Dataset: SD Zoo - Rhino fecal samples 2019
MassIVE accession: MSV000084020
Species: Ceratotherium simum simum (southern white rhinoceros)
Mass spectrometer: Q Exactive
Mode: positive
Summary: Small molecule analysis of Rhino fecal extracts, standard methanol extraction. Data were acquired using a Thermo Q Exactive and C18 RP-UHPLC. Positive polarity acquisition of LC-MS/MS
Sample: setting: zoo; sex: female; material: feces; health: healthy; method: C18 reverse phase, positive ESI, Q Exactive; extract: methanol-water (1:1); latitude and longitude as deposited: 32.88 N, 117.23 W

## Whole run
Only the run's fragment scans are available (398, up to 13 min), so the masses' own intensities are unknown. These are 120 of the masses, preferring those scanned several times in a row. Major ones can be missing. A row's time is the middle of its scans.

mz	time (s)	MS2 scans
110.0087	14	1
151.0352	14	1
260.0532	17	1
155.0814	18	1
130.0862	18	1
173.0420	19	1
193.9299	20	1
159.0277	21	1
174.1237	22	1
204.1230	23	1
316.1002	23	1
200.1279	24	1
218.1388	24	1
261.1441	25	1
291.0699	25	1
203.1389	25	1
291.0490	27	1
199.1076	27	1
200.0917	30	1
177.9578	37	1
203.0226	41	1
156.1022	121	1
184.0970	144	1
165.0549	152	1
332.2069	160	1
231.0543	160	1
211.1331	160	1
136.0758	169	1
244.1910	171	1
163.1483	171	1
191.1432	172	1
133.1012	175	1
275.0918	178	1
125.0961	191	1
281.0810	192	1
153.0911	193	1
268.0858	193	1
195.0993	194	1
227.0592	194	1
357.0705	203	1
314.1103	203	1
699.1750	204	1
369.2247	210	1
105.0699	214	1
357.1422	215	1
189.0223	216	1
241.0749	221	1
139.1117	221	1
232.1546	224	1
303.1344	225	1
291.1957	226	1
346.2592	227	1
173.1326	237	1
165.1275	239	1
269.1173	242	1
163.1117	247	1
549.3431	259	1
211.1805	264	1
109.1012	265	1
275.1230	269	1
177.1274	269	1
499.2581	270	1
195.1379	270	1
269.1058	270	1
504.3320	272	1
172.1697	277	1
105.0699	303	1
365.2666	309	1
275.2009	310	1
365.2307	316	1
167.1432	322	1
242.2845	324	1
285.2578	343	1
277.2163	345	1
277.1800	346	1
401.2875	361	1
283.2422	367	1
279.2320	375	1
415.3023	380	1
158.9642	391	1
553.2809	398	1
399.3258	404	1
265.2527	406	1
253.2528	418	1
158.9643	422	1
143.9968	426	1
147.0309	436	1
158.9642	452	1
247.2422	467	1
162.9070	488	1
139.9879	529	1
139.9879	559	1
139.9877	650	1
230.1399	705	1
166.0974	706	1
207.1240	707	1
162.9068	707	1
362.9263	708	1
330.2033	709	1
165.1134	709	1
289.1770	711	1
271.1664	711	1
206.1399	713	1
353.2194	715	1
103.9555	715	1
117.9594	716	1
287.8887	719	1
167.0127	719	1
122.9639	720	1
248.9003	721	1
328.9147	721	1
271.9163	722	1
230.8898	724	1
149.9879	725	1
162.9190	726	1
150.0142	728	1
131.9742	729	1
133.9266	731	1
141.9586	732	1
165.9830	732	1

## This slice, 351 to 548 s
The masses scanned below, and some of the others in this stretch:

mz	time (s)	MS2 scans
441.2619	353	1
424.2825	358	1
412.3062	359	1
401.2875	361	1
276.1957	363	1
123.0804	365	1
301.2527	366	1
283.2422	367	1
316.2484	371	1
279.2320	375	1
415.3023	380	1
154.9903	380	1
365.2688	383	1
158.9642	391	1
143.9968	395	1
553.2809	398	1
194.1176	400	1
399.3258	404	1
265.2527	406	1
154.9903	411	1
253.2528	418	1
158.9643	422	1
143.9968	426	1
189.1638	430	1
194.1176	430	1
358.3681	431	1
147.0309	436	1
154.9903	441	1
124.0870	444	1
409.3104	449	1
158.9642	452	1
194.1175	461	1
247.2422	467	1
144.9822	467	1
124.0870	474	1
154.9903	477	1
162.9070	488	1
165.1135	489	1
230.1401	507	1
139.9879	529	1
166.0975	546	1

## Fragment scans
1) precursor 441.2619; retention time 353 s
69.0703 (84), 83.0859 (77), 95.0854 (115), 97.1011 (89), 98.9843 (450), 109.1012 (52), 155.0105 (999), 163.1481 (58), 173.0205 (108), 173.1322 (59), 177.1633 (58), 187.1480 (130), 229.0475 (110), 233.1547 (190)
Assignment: Tentatively the lipid LPG O-14:1 (C20H41O8P, [M+H]+).
Fragment ions: 69.0703 C5H9+; 83.0859 C6H11+; 95.0854 C7H11+; 97.1011 C7H13+; 98.9843 H4O4P+; 109.1012 C8H13+; 155.0105 C3H8O5P+; 163.1481 C12H19+; 173.0205 C3H10O6P+; 173.1322 C13H17+; 177.1633 C13H21+; 187.1480 C14H19+; 229.0475 C6H14O7P+; 233.1547 C15H21O2+

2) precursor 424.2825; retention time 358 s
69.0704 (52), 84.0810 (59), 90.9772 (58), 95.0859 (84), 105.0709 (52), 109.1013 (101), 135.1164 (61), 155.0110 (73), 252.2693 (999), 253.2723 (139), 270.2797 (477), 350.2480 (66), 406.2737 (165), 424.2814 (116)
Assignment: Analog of LPE O-16:1; mass difference -14.0157, -CH2. Likely C20H42NO6P, observed as [M+H]+. Suggests one CH2 fewer (demethylated form or lower homolog). The formula is firmer than the structure.
Fragment ions: 69.0704 C5H9+; 84.0810 C5H10N+; 95.0859 C7H11+; 155.0110 C3H8O5P+; 252.2693 C17H34N+; 270.2797 C17H36NO+; 424.2814 precursor

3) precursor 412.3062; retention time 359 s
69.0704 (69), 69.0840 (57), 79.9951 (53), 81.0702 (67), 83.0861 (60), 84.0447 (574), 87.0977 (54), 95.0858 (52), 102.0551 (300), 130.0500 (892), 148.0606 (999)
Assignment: Tentatively the lipid FA 18:1 amide of glutamic acid (C23H41NO5, [M+H]+).
Fragment ions: 69.0704 C5H9+; 81.0702 C6H9+; 83.0861 C6H11+; 84.0447 C4H6NO+; 95.0858 C7H11+; 102.0551 C4H8NO2+; 130.0500 C5H8NO3+; 148.0606 C5H10NO4+

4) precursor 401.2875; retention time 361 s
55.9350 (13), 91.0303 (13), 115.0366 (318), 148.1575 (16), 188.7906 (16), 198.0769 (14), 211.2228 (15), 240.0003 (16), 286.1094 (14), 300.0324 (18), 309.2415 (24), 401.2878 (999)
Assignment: Ion C20H42NaO6+, likely [M+Na]+ of C20H42O6; structure open. This scan alone may not settle the call.
Fragment ions: 115.0366 C3H8NaO3+; 401.2878 precursor

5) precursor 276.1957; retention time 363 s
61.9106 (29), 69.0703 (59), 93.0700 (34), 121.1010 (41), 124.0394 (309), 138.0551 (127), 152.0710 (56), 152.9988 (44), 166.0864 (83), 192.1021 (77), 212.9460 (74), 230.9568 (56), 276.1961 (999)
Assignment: Ion C17H26NO2+, likely [M+H]+ of C17H25NO2; structure open.
Ranked candidates for C17H25NO2 [M+H]+: CCC1Oc2cc[nH]c(=O)c2C2C(C)CC(C)CC12C (0.20); CC1CC(C)C2c3c(ccn(O)c3=O)CC(C)C2(C)C1 (0.09); none of these (0.71)
Fragment ions: 69.0703 C5H9+; 93.0700 C7H9+; 121.1010 C9H13+; 124.0394 C6H6NO2+; 138.0551 C7H8NO2+; 152.0710 C8H10NO2+; 166.0864 C9H12NO2+; 192.1021 C11H14NO2+ loss of C6H12; 276.1961 precursor

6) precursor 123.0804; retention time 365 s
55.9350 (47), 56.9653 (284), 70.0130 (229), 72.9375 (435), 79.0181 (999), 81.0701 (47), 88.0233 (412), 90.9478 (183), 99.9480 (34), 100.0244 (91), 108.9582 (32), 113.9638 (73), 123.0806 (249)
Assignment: Ion C8H11O+, likely [M+H]+ of C8H10O; structure open. Some main peaks are unassigned, so the spectrum may be mixed.

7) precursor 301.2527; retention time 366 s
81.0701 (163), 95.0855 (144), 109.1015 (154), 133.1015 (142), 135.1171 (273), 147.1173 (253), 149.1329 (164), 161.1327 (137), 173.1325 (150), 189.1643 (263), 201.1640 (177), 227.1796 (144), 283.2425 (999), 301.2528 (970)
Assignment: Ion formula C21H33O+; adduct and structure open. Class: Steroids and steroid derivatives.
Fragment ions: 81.0701 C6H9+; 95.0855 C7H11+; 109.1015 C8H13+; 133.1015 C10H13+; 135.1171 C10H15+; 147.1173 C11H15+; 149.1329 C11H17+; 161.1327 C12H17+; 173.1325 C13H17+; 189.1643 C14H21+; 201.1640 C15H21+; 227.1796 C17H23+ loss of C4H10O; 283.2425 C21H31+ loss of H2O; 301.2528 precursor

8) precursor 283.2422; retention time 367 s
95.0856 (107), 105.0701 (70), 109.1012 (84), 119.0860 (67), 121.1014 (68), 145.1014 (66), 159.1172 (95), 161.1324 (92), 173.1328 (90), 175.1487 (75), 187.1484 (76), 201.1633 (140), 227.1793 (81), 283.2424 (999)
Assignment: Ion formula C21H31+; adduct and structure open.
Fragment ions: 95.0856 C7H11+; 105.0701 C8H9+; 109.1012 C8H13+; 119.0860 C9H11+; 121.1014 C9H13+; 145.1014 C11H13+; 159.1172 C12H15+; 161.1324 C12H17+; 173.1328 C13H17+; 175.1487 C13H19+; 187.1484 C14H19+ loss of C7H12; 201.1633 C15H21+ loss of C6H10; 227.1793 C17H23+ loss of C4H8; 283.2424 precursor

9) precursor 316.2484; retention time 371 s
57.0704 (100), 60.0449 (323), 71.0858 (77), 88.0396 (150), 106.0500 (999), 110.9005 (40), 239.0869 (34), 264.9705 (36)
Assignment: C17H33NO4, [M+H]+, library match (level 2). SMILES CCCCCCCCCCCCCC(=O)NC(CO)C(=O)O Chain, branch and double-bond positions are not determined.
Fragment ions: 57.0704 C4H9+; 60.0449 C2H6NO+; 71.0858 C5H11+; 88.0396 C3H6NO2+; 106.0500 C3H8NO3+

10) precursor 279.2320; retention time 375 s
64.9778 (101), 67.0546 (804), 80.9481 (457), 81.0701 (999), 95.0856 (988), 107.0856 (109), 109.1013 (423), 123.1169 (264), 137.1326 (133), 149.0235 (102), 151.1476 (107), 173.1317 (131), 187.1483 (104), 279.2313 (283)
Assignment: Ion formula C18H31O2+; adduct and structure open. Class: Fatty Acyls.
Fragment ions: 67.0546 C5H7+; 81.0701 C6H9+; 95.0856 C7H11+; 107.0856 C8H11+; 109.1013 C8H13+; 123.1169 C9H15+; 137.1326 C10H17+; 151.1476 C11H19+; 279.2313 precursor

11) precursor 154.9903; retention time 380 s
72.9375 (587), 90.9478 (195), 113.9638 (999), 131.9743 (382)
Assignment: Likely inorganic or metal-containing ion.

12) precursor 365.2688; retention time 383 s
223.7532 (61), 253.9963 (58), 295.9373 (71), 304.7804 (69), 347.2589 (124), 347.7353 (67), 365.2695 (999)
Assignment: Ion formula probably C22H37O4+.

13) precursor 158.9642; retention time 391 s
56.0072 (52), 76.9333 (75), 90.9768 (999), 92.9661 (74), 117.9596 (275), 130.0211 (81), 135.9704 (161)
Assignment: Likely salt cluster ion.

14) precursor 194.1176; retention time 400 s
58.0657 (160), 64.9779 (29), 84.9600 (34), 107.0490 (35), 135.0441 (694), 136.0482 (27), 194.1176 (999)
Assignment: [M]+ of C11H16NO2; best candidate, uncertain: (4-carboxyphenyl)methyl-trimethylazanium, C[N+](C)(C)Cc1ccc(C(=O)O)cc1.
Ranked candidates for C11H16NO2 [M]+: (4-carboxyphenyl)methyl-trimethylazanium, C[N+](C)(C)Cc1ccc(C(=O)O)cc1 (0.57); (3-carboxyphenyl)methyl-trimethylazanium, C[N+](C)(C)Cc1cccc(C(=O)O)c1 (0.06); none of these (0.37)
Fragment ions: 58.0657 C3H8N+; 107.0490 C7H7O+ loss of C4H9NO; 135.0441 C8H7O2+ loss of C3H9N; 194.1176 precursor

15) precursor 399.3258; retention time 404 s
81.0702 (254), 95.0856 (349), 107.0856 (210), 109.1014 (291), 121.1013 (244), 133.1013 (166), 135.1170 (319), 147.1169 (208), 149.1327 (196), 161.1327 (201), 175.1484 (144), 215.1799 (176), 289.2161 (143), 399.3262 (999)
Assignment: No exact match. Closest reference: ChenoDeoxyCholic acid, CC(CCC(=O)O)C1CCC2C3C(O)CC4CC(O)CCC4(C)C3CCC12C ([M+H-2H2O]+ 357.2788), shifted by +42.0470 (+C3H6). That gives C27H43O2+.
Fragment ions: 81.0702 C6H9+; 95.0856 C7H11+; 107.0856 C8H11+; 109.1014 C8H13+; 121.1013 C9H13+; 133.1013 C10H13+; 135.1170 C10H15+; 147.1169 C11H15+; 149.1327 C11H17+; 161.1327 C12H17+; 175.1484 C13H19+; 215.1799 C16H23+; 289.2161 C19H29O2+; 399.3262 precursor

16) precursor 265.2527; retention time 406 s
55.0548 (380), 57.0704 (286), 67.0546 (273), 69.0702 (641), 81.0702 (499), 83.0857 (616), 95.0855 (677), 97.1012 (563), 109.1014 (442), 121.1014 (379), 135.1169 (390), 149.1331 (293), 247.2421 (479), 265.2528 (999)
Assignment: Lipid FA 18:1 (C18H34O2, [M+H-H2O]+), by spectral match. Class: fatty acid.
Fragment ions: 55.0548 C4H7+; 57.0704 C4H9+; 67.0546 C5H7+; 69.0702 C5H9+; 81.0702 C6H9+; 83.0857 C6H11+; 95.0855 C7H11+; 97.1012 C7H13+; 109.1014 C8H13+; 121.1014 C9H13+; 135.1169 C10H15+; 149.1331 C11H17+; 247.2421 C18H31+ loss of H2O; 265.2528 precursor

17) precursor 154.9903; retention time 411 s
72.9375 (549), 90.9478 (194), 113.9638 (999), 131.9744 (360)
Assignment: Likely inorganic or metal-containing ion.

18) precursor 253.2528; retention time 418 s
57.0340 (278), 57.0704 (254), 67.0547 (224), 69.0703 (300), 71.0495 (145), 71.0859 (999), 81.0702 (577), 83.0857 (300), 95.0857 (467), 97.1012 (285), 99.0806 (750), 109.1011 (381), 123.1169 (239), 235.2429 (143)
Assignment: Ion formula C17H33O+; adduct and structure open.
Fragment ions: 57.0340 C3H5O+; 57.0704 C4H9+; 67.0547 C5H7+; 69.0703 C5H9+; 71.0495 C4H7O+; 71.0859 C5H11+; 81.0702 C6H9+; 83.0857 C6H11+; 95.0857 C7H11+; 97.1012 C7H13+; 99.0806 C6H11O+; 109.1011 C8H13+; 123.1169 C9H15+; 235.2429 C17H31+ loss of H2O

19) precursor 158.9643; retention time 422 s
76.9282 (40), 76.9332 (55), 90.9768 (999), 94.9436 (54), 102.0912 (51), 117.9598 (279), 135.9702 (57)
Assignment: Likely salt cluster ion.

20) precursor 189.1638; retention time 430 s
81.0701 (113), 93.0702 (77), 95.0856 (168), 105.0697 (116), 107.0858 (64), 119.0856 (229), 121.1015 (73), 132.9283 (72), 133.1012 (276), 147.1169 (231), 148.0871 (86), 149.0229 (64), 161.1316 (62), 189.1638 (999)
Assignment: Ion formula C14H21+; adduct and structure open.
Fragment ions: 81.0701 C6H9+; 93.0702 C7H9+ loss of C7H12; 95.0856 C7H11+ loss of C7H10; 105.0697 C8H9+ loss of C6H12; 107.0858 C8H11+ loss of C6H10; 119.0856 C9H11+ loss of C5H10; 121.1015 C9H13+ loss of C5H8; 133.1012 C10H13+ loss of C4H8; 147.1169 C11H15+ loss of C3H6; 189.1638 precursor

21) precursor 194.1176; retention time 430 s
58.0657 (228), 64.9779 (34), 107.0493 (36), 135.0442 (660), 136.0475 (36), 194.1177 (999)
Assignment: [M]+ of C11H16NO2; best candidate, uncertain: (4-carboxyphenyl)methyl-trimethylazanium, C[N+](C)(C)Cc1ccc(C(=O)O)cc1.
Ranked candidates for C11H16NO2 [M]+: (4-carboxyphenyl)methyl-trimethylazanium, C[N+](C)(C)Cc1ccc(C(=O)O)cc1 (0.58); (3-carboxyphenyl)methyl-trimethylazanium, C[N+](C)(C)Cc1cccc(C(=O)O)c1 (0.06); none of these (0.36)
Fragment ions: 58.0657 C3H8N+; 107.0493 C7H7O+ loss of C4H9NO; 135.0442 C8H7O2+ loss of C3H9N; 194.1177 precursor

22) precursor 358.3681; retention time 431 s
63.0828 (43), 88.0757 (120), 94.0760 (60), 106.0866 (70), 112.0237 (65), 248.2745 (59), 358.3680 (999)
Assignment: Ion formula C22H48NO2+; adduct and structure open.

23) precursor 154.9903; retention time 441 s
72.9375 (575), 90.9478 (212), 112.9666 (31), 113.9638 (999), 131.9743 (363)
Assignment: Likely inorganic or metal-containing ion.

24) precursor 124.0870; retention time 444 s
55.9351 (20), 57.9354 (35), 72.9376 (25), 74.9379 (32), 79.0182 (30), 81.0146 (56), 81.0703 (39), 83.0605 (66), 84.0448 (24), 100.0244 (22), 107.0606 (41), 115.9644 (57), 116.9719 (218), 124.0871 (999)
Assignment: Ion formula C6H10N3+; adduct and structure open.

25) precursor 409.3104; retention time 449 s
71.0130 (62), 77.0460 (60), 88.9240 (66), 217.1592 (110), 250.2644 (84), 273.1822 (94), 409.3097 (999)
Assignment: Ion formula probably C28H41O2+.

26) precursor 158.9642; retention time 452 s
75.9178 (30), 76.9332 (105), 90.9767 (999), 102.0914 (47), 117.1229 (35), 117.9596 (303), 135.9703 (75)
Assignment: Likely salt cluster ion.

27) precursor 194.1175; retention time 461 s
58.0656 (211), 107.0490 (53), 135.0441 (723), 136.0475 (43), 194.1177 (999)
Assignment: [M]+ of C11H16NO2; best candidate, uncertain: (4-carboxyphenyl)methyl-trimethylazanium, C[N+](C)(C)Cc1ccc(C(=O)O)cc1.
Ranked candidates for C11H16NO2 [M]+: (4-carboxyphenyl)methyl-trimethylazanium, C[N+](C)(C)Cc1ccc(C(=O)O)cc1 (0.58); (3-carboxyphenyl)methyl-trimethylazanium, C[N+](C)(C)Cc1cccc(C(=O)O)c1 (0.06); none of these (0.36)
Fragment ions: 58.0656 C3H8N+; 107.0490 C7H7O+ loss of C4H9NO; 135.0441 C8H7O2+ loss of C3H9N; 194.1177 precursor

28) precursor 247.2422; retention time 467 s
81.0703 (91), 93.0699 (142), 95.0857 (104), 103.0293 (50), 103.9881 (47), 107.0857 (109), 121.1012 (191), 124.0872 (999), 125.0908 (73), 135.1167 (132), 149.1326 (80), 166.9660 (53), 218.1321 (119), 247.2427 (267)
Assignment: Ion formula C18H31+; adduct and structure open. This scan alone may not settle the call. Some main peaks are unassigned, so the spectrum may be mixed.

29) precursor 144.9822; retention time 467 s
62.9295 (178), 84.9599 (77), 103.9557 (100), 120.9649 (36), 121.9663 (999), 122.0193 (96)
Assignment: Likely inorganic or metal-containing ion.

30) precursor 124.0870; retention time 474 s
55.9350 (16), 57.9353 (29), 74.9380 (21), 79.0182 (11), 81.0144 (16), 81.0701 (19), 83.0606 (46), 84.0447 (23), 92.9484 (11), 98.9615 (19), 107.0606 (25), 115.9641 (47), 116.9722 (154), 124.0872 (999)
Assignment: Ion formula C6H10N3+; adduct and structure open.

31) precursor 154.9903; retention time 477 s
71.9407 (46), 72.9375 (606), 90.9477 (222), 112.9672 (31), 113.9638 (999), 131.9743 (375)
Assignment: Likely inorganic or metal-containing ion.

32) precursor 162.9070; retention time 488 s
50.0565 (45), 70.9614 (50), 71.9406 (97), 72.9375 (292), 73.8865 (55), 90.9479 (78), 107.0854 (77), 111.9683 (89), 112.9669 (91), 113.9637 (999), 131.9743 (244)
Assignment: Likely inorganic or metal-containing ion.

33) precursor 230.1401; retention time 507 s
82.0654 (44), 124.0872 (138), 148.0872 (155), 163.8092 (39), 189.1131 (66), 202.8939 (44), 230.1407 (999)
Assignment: Ion formula C12H16N5+; adduct and structure open. Class: Diazines.
Fragment ions: 82.0654 C5H8N+; 124.0872 C6H10N3+; 148.0872 C8H10N3+ loss of C4H6N2; 189.1131 C10H13N4+ loss of C2H3N; 230.1407 precursor

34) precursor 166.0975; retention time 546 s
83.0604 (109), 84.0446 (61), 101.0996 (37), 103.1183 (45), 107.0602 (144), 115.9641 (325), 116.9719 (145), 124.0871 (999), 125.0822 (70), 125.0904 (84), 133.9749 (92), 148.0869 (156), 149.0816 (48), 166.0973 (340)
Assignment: Ion C8H12N3O+, likely [M+H]+ of C8H11N3O; structure open.
Fragment ions: 83.0604 C4H7N2+ loss of C4H5NO; 84.0446 C4H6NO+ loss of C4H6N2; 107.0602 C6H7N2+ loss of C2H5NO; 124.0871 C6H10N3+ loss of C2H2O; 148.0869 C8H10N3+ loss of H2O; 166.0973 precursor

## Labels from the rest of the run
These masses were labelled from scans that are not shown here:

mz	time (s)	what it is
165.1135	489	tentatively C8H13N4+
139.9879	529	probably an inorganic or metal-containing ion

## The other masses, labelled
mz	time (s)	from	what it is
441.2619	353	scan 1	tentatively LPG O-14:1, C20H41O8P [M+H]+
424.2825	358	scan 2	probably C20H42NO6P [M+H]+
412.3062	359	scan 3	tentatively FA 18:1 amide of glutamic acid, C23H41NO5 [M+H]+
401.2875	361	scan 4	probably C20H42O6 [M+Na]+
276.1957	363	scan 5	probably C17H25NO2 [M+H]+
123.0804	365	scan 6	probably C8H10O [M+H]+ (the spectrum may be mixed)
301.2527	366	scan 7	C21H33O+
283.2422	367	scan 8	C21H31+
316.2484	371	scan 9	putatively CCCCCCCCCCCCCC(=O)NC(CO)C(=O)O or an isomer, C17H33NO4 [M+H]+
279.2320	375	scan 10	C18H31O2+
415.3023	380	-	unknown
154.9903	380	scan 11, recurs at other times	probably an inorganic or metal-containing ion (perhaps background, or a peak's tail)
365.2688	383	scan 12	tentatively C22H37O4+
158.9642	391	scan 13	probably a salt cluster ion
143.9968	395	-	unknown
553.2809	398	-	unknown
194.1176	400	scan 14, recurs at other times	tentatively (4-carboxyphenyl)methyl-trimethylazanium, C11H16NO2 [M]+, usually a lab contaminant (perhaps background, or a peak's tail)
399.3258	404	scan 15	C27H43O2+
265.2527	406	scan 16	putatively FA 18:1, C18H34O2 [M+H-H2O]+
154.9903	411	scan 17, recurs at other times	probably an inorganic or metal-containing ion (perhaps background, or a peak's tail)
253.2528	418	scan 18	C17H33O+
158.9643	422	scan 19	probably a salt cluster ion
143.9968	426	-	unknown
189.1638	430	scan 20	C14H21+
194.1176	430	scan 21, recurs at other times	tentatively (4-carboxyphenyl)methyl-trimethylazanium, C11H16NO2 [M]+, usually a lab contaminant (perhaps background, or a peak's tail)
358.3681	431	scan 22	probably C22H48NO2+
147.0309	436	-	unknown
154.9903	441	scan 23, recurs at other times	probably an inorganic or metal-containing ion (perhaps background, or a peak's tail)
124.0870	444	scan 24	probably C6H10N3+
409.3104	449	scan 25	tentatively C28H41O2+
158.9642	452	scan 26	probably a salt cluster ion
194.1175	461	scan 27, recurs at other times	tentatively (4-carboxyphenyl)methyl-trimethylazanium, C11H16NO2 [M]+, usually a lab contaminant (perhaps background, or a peak's tail)
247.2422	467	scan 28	probably C18H31+ (the spectrum may be mixed)
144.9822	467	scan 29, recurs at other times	probably an inorganic or metal-containing ion (perhaps background, or a peak's tail)
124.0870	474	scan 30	probably C6H10N3+
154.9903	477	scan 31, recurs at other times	probably an inorganic or metal-containing ion (perhaps background, or a peak's tail)
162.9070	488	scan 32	probably an inorganic or metal-containing ion
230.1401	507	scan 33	C12H16N5+
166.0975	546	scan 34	probably C8H11N3O [M+H]+